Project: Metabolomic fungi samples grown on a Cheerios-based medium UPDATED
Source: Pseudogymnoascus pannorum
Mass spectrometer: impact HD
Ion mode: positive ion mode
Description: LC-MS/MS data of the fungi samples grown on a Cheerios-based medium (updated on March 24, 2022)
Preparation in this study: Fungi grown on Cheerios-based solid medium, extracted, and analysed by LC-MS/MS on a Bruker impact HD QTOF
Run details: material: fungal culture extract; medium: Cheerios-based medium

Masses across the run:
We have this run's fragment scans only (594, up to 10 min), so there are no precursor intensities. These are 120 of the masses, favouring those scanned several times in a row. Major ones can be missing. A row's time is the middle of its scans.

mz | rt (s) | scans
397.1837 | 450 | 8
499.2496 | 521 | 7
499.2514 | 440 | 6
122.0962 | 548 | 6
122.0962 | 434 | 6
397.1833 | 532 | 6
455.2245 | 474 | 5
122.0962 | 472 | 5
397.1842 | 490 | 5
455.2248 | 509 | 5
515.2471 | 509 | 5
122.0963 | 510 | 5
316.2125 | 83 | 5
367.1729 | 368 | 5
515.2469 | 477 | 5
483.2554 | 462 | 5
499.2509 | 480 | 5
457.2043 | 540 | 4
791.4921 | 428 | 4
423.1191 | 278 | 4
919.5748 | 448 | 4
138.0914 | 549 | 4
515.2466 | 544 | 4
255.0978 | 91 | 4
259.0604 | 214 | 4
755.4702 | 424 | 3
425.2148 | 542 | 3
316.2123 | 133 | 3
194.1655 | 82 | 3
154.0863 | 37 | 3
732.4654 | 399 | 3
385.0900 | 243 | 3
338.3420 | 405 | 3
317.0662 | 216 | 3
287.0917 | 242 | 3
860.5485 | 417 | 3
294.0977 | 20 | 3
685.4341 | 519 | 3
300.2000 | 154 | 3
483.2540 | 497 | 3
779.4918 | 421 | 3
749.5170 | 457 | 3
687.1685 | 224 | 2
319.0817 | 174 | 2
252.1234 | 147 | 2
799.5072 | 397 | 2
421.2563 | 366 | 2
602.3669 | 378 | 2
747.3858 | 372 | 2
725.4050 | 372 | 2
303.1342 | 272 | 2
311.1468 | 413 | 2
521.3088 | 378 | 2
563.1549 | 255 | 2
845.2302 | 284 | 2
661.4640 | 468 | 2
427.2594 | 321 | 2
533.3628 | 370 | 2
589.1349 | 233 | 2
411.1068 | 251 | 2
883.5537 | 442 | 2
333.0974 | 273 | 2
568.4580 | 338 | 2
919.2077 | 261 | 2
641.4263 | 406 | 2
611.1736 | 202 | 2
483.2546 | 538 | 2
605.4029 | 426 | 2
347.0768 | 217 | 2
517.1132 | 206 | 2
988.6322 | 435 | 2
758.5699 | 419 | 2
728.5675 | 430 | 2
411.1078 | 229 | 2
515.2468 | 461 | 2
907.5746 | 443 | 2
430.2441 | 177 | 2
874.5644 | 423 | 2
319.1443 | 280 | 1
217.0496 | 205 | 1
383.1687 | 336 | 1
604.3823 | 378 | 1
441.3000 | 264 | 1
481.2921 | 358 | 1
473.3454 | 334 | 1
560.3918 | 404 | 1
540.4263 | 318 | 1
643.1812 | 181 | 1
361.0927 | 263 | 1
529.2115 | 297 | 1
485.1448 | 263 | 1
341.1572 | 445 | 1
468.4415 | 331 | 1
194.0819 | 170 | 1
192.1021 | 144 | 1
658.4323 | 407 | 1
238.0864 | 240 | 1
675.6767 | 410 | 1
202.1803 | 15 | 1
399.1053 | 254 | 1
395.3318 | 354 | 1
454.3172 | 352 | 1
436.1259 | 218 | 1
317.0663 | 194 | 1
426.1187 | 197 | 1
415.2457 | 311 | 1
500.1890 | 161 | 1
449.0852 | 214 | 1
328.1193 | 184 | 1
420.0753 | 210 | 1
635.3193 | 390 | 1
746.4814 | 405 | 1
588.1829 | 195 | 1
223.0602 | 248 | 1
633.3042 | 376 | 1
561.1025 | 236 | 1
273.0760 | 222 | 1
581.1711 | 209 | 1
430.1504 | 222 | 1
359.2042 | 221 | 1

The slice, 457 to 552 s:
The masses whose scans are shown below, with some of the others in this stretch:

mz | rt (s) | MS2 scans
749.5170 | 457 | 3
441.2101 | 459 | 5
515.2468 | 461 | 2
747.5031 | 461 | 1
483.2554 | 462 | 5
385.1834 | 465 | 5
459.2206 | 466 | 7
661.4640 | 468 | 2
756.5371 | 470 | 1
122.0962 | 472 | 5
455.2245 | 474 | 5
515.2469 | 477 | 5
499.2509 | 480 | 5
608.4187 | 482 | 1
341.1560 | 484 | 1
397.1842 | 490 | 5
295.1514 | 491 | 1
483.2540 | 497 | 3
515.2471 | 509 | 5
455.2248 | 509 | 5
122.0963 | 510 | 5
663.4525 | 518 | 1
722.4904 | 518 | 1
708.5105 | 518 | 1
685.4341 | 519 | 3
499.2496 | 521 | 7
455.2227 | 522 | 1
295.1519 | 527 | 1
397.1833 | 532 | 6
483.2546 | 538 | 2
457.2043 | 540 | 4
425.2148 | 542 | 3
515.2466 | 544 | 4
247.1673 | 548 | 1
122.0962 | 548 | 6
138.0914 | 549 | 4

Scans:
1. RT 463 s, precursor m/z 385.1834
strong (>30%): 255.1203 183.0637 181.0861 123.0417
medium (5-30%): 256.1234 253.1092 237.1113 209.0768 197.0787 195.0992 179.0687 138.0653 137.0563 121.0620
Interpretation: Tentative composition C17H30NaO8+. Confidence 0.60.
Assigned peaks: 121.0620 C6H10NaO+; 181.0861 C10H13O3+; 195.0992 C9H16NaO3+; 197.0787 C8H14NaO4+; 209.0768 C9H14NaO4+

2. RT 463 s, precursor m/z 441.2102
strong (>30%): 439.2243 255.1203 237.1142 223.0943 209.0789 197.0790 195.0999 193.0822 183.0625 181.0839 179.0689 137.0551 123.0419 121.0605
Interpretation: Likely formula C20H34O9 ([M+Na]+, ion C20H34NaO9+). This scan alone may not settle the call. Confidence 0.74.
Assigned peaks: 179.0689 C10H11O3+; 181.0839 C8H14NaO3+; 183.0625 C7H12NaO4+; 193.0822 C9H14NaO3+

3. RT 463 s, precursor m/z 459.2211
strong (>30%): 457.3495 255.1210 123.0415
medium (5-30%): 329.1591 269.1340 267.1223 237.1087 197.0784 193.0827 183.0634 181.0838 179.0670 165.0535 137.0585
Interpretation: Probably not a sample metabolite as such: magnesium adduct ion, MgC16H38N3O8Cl+. Confidence 0.85.

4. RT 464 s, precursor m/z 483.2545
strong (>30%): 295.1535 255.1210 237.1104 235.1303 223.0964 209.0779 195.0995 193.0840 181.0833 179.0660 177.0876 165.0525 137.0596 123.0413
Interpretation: Tentative composition C23H40NaO9+. This scan alone may not settle the call. Confidence 0.57.
Assigned peaks: 165.0525 C7H10NaO3+; 177.0876 C9H14NaO2+; 181.0833 C8H14NaO3+; 195.0995 C9H16NaO3+; 209.0779 C9H14NaO4+; 223.0964 C12H15O4+; 235.1303 C12H20NaO3+; 295.1535 C16H23O5+

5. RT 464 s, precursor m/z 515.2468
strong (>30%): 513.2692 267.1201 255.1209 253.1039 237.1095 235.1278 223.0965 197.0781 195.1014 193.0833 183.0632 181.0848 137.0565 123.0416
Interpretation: Likely formula C23H40O11 ([M+Na]+, ion C23H40NaO11+). This scan alone may not settle the call. Confidence 0.70.
Assigned peaks: 181.0848 C10H13O3+; 183.0632 C7H12NaO4+; 193.0833 C9H14NaO3+; 195.1014 C11H15O3+; 197.0781 C8H14NaO4+; 223.0965 C12H15O4+; 237.1095 C11H18NaO4+; 253.1039 C11H18NaO5+

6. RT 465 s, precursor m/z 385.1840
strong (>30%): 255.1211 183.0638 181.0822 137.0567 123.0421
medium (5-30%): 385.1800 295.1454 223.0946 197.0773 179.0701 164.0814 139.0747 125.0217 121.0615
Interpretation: Tentative composition C17H30NaO8+. Confidence 0.60.
Assigned peaks: 121.0615 C6H10NaO+; 125.0217 C4H6NaO3+; 139.0747 C8H11O2+; 179.0701 C10H11O3+; 181.0822 C8H14NaO3+; 197.0773 C8H14NaO4+; 223.0946 C10H16NaO4+; 385.1800 precursor

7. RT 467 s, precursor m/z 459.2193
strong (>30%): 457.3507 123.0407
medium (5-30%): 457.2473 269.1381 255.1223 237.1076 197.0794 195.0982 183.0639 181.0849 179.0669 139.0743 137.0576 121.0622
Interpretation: Probably not a sample metabolite as such: magnesium adduct ion, MgC16H38N3O8Cl+. Confidence 0.85.

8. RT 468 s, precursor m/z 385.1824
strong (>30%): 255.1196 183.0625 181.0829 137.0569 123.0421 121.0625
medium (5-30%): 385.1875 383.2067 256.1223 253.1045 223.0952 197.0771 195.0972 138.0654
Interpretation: Tentative composition C17H30NaO8+. Confidence 0.60.
Assigned peaks: 121.0625 C6H10NaO+; 181.0829 C8H14NaO3+; 183.0625 C7H12NaO4+; 195.0972 C9H16NaO3+; 197.0771 C8H14NaO4+; 223.0952 C10H16NaO4+; 253.1045 C11H18NaO5+; 255.1196 C11H20NaO5+

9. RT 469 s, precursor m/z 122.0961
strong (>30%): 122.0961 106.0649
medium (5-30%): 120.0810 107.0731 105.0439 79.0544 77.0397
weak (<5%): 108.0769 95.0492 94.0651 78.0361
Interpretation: The ion is C8H12N+. Confidence 0.92.
Assigned peaks: 79.0544 C6H7+ (loss of C2H5N); 94.0651 C6H8N+ (loss of C2H4); 106.0649 C7H8N+ (loss of CH4); 107.0731 C7H9N+•; 122.0961 precursor

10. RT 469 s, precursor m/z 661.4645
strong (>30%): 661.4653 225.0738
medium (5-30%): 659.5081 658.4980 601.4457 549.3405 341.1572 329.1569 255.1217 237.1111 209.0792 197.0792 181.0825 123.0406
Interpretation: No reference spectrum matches. Formula candidates: C37H66NaO8+ 0.18.

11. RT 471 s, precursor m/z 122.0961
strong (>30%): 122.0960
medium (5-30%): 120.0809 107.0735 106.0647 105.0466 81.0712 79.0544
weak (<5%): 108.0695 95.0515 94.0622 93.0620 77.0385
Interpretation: Likely formula C8H11N ([M+H]+, ion C8H12N+). Confidence 0.89.
Ranked candidates for C8H11N [M+H]+: 2,4,6-Trimethylpyridine, Cc1cc(C)nc(C)c1 0.21; 3,5-Xylidine, Cc1cc(C)cc(N)c1 0.04; 2,3-Xylidine, Cc1cccc(N)c1C 0.03; 2,4-Dimethylaniline, Cc1ccc(N)c(C)c1 0.03; none of these 0.69
Assigned peaks: 77.0385 C6H5+ (loss of C2H7N); 79.0544 C6H7+ (loss of C2H5N); 106.0647 C7H8N+ (loss of CH4); 107.0735 C7H9N+•; 122.0960 precursor

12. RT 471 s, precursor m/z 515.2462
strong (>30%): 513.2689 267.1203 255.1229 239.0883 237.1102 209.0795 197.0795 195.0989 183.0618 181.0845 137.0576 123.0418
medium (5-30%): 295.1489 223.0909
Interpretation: Tentative composition C23H40NaO11+. This scan alone may not settle the call. Confidence 0.68.
Assigned peaks: 181.0845 C10H13O3+; 183.0618 C7H12NaO4+; 195.0989 C9H16NaO3+; 239.0883 C10H16NaO5+; 255.1229 C13H19O5+; 295.1489 C14H24NaO5+

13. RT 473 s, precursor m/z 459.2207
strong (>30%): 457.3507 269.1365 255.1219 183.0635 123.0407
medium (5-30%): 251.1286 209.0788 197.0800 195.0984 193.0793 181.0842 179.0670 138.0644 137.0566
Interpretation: Probably not a sample metabolite as such: magnesium adduct ion, MgC16H38N3O8Cl+. Confidence 0.85.

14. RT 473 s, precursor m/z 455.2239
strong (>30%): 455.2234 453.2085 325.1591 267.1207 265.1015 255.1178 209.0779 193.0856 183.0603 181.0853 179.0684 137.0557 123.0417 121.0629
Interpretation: Likely formula C21H36O9 ([M+Na]+, ion C21H36NaO9+). Confidence 0.88.
Assigned peaks: 121.0629 C6H10NaO+; 179.0684 C8H12NaO3+; 181.0853 C10H13O3+; 193.0856 C11H13O3+; 209.0779 C9H14NaO4+; 255.1178 C11H20NaO5+; 325.1591 C15H26NaO6+; 455.2234 precursor

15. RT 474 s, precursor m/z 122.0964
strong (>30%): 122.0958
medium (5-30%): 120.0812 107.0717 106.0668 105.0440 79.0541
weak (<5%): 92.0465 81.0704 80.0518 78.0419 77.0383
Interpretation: Likely formula C8H11N ([M+H]+, ion C8H12N+). Confidence 0.89.
Ranked candidates for C8H11N [M+H]+: 2,4,6-Trimethylpyridine, Cc1cc(C)nc(C)c1 0.21; 3,5-Xylidine, Cc1cc(C)cc(N)c1 0.04; 2,3-Xylidine, Cc1cccc(N)c1C 0.03; 2,4-Dimethylaniline, Cc1ccc(N)c(C)c1 0.03; none of these 0.69
Assigned peaks: 77.0383 C6H5+ (loss of C2H7N); 79.0541 C6H7+ (loss of C2H5N); 81.0704 C6H9+ (loss of C2H3N); 107.0717 C7H9N+•; 122.0958 precursor

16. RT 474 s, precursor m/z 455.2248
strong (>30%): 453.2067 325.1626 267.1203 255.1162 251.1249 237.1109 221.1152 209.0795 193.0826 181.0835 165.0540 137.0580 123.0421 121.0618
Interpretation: Likely formula C21H36O9 ([M+Na]+, ion C21H36NaO9+). This scan alone may not settle the call. Confidence 0.86.
Assigned peaks: 121.0618 C6H10NaO+; 165.0540 C9H9O3+; 181.0835 C8H14NaO3+; 193.0826 C9H14NaO3+; 251.1249 C12H20NaO4+

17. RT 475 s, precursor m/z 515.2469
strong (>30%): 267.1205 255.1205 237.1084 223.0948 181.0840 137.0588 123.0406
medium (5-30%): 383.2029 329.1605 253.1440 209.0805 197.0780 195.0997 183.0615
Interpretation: Tentative composition C23H40NaO11+. This scan alone may not settle the call. Confidence 0.68.
Assigned peaks: 181.0840 C8H14NaO3+; 183.0615 C7H12NaO4+; 197.0780 C8H14NaO4+; 209.0805 C11H13O4+; 237.1084 C11H18NaO4+; 253.1440 C14H21O4+; 329.1605 C16H25O7+; 383.2029 C18H32NaO7+

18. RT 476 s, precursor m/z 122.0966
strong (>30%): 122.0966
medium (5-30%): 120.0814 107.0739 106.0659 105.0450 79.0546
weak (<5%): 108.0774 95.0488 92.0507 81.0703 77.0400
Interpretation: Likely formula C8H11N ([M+H]+, ion C8H12N+). Confidence 1.00. Likely class: Pyridines and derivatives.
Ranked candidates for C8H11N [M+H]+: 2,4,6-Trimethylpyridine, Cc1cc(C)nc(C)c1 0.38; 2,3,6-trimethylpyridine, Cc1ccc(C)c(C)n1 0.04; none of these 0.58
Assigned peaks: 79.0546 C6H7+ (loss of C2H5N); 81.0703 C6H9+ (loss of C2H3N); 106.0659 C7H8N+ (loss of CH4); 107.0739 C7H9N+•; 122.0966 precursor

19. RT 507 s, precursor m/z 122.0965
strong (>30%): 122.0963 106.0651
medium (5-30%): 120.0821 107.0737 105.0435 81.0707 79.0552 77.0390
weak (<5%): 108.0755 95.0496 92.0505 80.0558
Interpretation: Likely formula C8H11N ([M+H]+, ion C8H12N+). Confidence 1.00. Likely class: Pyridines and derivatives.
Ranked candidates for C8H11N [M+H]+: 2,4,6-Trimethylpyridine, Cc1cc(C)nc(C)c1 0.38; 2,3,6-trimethylpyridine, Cc1ccc(C)c(C)n1 0.04; none of these 0.58
Assigned peaks: 77.0390 C6H5+ (loss of C2H7N); 79.0552 C6H7+ (loss of C2H5N); 81.0707 C6H9+ (loss of C2H3N); 92.0505 C6H6N+ (loss of C2H6); 106.0651 C7H8N+ (loss of CH4); 107.0737 C7H9N+•; 122.0963 precursor

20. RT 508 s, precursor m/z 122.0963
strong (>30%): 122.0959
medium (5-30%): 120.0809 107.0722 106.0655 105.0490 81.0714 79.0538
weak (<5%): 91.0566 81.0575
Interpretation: Likely formula C8H11N ([M+H]+, ion C8H12N+). Confidence 0.98. Likely class: Pyridines and derivatives.
Ranked candidates for C8H11N [M+H]+: 2,4,6-Trimethylpyridine, Cc1cc(C)nc(C)c1 0.38; 2,3,6-trimethylpyridine, Cc1ccc(C)c(C)n1 0.04; none of these 0.58
Assigned peaks: 79.0538 C6H7+ (loss of C2H5N); 106.0655 C7H8N+ (loss of CH4); 107.0722 C7H9N+•; 122.0959 precursor

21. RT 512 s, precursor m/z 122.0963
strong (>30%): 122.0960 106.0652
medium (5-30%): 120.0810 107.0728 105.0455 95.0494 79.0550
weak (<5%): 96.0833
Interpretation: Likely formula C8H11N ([M+H]+, ion C8H12N+). Confidence 0.99. Likely class: Pyridines and derivatives.
Ranked candidates for C8H11N [M+H]+: 2,4,6-Trimethylpyridine, Cc1cc(C)nc(C)c1 0.38; 2,3,6-trimethylpyridine, Cc1ccc(C)c(C)n1 0.04; none of these 0.58
Assigned peaks: 79.0550 C6H7+ (loss of C2H5N); 106.0652 C7H8N+ (loss of CH4); 107.0728 C7H9N+•; 122.0960 precursor

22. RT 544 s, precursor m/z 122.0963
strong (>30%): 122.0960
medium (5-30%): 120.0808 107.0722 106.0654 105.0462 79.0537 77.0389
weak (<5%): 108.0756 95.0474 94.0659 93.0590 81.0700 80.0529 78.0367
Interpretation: The ion is C8H12N+. Confidence 0.92.
Assigned peaks: 77.0389 C6H5+ (loss of C2H7N); 79.0537 C6H7+ (loss of C2H5N); 81.0700 C6H9+ (loss of C2H3N); 94.0659 C6H8N+ (loss of C2H4); 106.0654 C7H8N+ (loss of CH4); 107.0722 C7H9N+•; 122.0960 precursor

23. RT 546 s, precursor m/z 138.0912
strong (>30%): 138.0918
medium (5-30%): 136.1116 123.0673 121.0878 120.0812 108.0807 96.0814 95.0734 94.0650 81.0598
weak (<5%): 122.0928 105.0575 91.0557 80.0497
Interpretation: Likely formula C8H11NO ([M+H]+, ion C8H12NO+). Confidence 0.89.
Assigned peaks: 80.0497 C5H6N+ (loss of C3H6O); 94.0650 C6H8N+ (loss of C2H4O); 96.0814 C6H10N+ (loss of C2H2O); 105.0575 C7H7N+•; 108.0807 C7H10N+ (loss of CH2O); 120.0812 C8H10N+ (loss of H2O); 121.0878 C8H11N+•; 123.0673 C7H9NO+•; 138.0918 precursor

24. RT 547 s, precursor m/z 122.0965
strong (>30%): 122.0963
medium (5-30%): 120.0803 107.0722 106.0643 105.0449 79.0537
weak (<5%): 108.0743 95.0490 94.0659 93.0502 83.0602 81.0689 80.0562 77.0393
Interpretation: Likely formula C8H11N ([M+H]+, ion C8H12N+). Confidence 1.00. Likely class: Pyridines and derivatives.
Ranked candidates for C8H11N [M+H]+: 2,4,6-Trimethylpyridine, Cc1cc(C)nc(C)c1 0.38; 2,3,6-trimethylpyridine, Cc1ccc(C)c(C)n1 0.04; none of these 0.58
Assigned peaks: 77.0393 C6H5+ (loss of C2H7N); 79.0537 C6H7+ (loss of C2H5N); 81.0689 C6H9+ (loss of C2H3N); 94.0659 C6H8N+ (loss of C2H4); 106.0643 C7H8N+ (loss of CH4); 107.0722 C7H9N+•; 122.0963 precursor

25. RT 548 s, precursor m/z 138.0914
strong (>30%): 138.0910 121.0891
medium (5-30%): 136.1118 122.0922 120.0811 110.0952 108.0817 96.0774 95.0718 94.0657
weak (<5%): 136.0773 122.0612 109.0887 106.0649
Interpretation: Likely formula C8H11NO ([M+H]+, ion C8H12NO+). Confidence 0.92.
Assigned peaks: 94.0657 C6H8N+ (loss of C2H4O); 106.0649 C7H8N+ (loss of CH4O); 108.0817 C7H10N+ (loss of CH2O); 110.0952 C7H12N+ (loss of CO); 120.0811 C8H10N+ (loss of H2O); 121.0891 C8H11N+•; 138.0910 precursor

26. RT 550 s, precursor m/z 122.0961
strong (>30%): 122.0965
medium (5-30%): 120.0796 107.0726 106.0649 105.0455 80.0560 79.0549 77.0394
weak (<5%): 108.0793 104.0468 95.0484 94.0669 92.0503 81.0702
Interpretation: Likely formula C8H11N ([M+H]+, ion C8H12N+). Confidence 0.89.
Ranked candidates for C8H11N [M+H]+: 2,4,6-Trimethylpyridine, Cc1cc(C)nc(C)c1 0.21; 3,5-Xylidine, Cc1cc(C)cc(N)c1 0.04; 2,3-Xylidine, Cc1cccc(N)c1C 0.03; 2,4-Dimethylaniline, Cc1ccc(N)c(C)c1 0.03; none of these 0.69
Assigned peaks: 77.0394 C6H5+ (loss of C2H7N); 79.0549 C6H7+ (loss of C2H5N); 81.0702 C6H9+ (loss of C2H3N); 92.0503 C6H6N+ (loss of C2H6); 106.0649 C7H8N+ (loss of CH4); 107.0726 C7H9N+•; 108.0793 C7H10N+ (loss of CH2); 122.0965 precursor

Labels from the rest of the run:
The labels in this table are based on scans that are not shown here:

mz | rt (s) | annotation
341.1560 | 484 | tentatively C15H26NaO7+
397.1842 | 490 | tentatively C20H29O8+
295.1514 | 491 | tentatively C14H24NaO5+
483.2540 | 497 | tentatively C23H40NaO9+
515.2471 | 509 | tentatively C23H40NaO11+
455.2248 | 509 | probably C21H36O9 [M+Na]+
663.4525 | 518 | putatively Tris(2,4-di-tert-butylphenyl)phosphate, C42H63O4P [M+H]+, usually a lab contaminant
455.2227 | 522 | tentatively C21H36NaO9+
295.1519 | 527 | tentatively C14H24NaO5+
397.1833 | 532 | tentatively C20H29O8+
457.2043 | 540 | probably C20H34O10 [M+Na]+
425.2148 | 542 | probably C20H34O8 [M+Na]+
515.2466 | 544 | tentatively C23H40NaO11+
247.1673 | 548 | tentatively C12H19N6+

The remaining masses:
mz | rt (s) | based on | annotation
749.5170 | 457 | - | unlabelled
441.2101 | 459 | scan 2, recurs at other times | probably C20H34O9 [M+Na]+ (perhaps background, or a peak's tail)
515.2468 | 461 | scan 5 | probably C23H40O11 [M+Na]+
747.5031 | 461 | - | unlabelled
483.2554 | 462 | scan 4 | tentatively C23H40NaO9+
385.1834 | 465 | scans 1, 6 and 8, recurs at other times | tentatively C17H30NaO8+ (perhaps background, or a peak's tail)
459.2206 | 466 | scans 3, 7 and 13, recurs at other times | probably a magnesium adduct ion (perhaps background, or a peak's tail)
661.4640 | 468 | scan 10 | unlabelled
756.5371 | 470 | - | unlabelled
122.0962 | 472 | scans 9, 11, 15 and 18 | probably C8H11N [M+H]+
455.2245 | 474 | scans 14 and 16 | probably C21H36O9 [M+Na]+
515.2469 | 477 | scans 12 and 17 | tentatively C23H40NaO11+
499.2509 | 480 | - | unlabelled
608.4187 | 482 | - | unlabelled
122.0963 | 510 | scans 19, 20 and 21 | probably C8H11N [M+H]+
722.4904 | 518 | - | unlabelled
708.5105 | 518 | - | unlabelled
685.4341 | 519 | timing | probably [M+Na]+ of the molecule that gives 663.4525 (putatively Tris(2,4-di-tert-butylphenyl)phosphate), usually a lab contaminant
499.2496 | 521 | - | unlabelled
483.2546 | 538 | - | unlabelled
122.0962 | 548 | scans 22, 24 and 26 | probably C8H11N [M+H]+
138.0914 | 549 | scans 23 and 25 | probably C8H11NO [M+H]+

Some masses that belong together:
- At 518 s, 2 masses probably come from one molecule, putatively Tris(2,4-di-tert-butylphenyl)phosphate (C42H63O4P), usually a lab contaminant: 663.4525 [M+H]+ and 685.4341 [M+Na]+.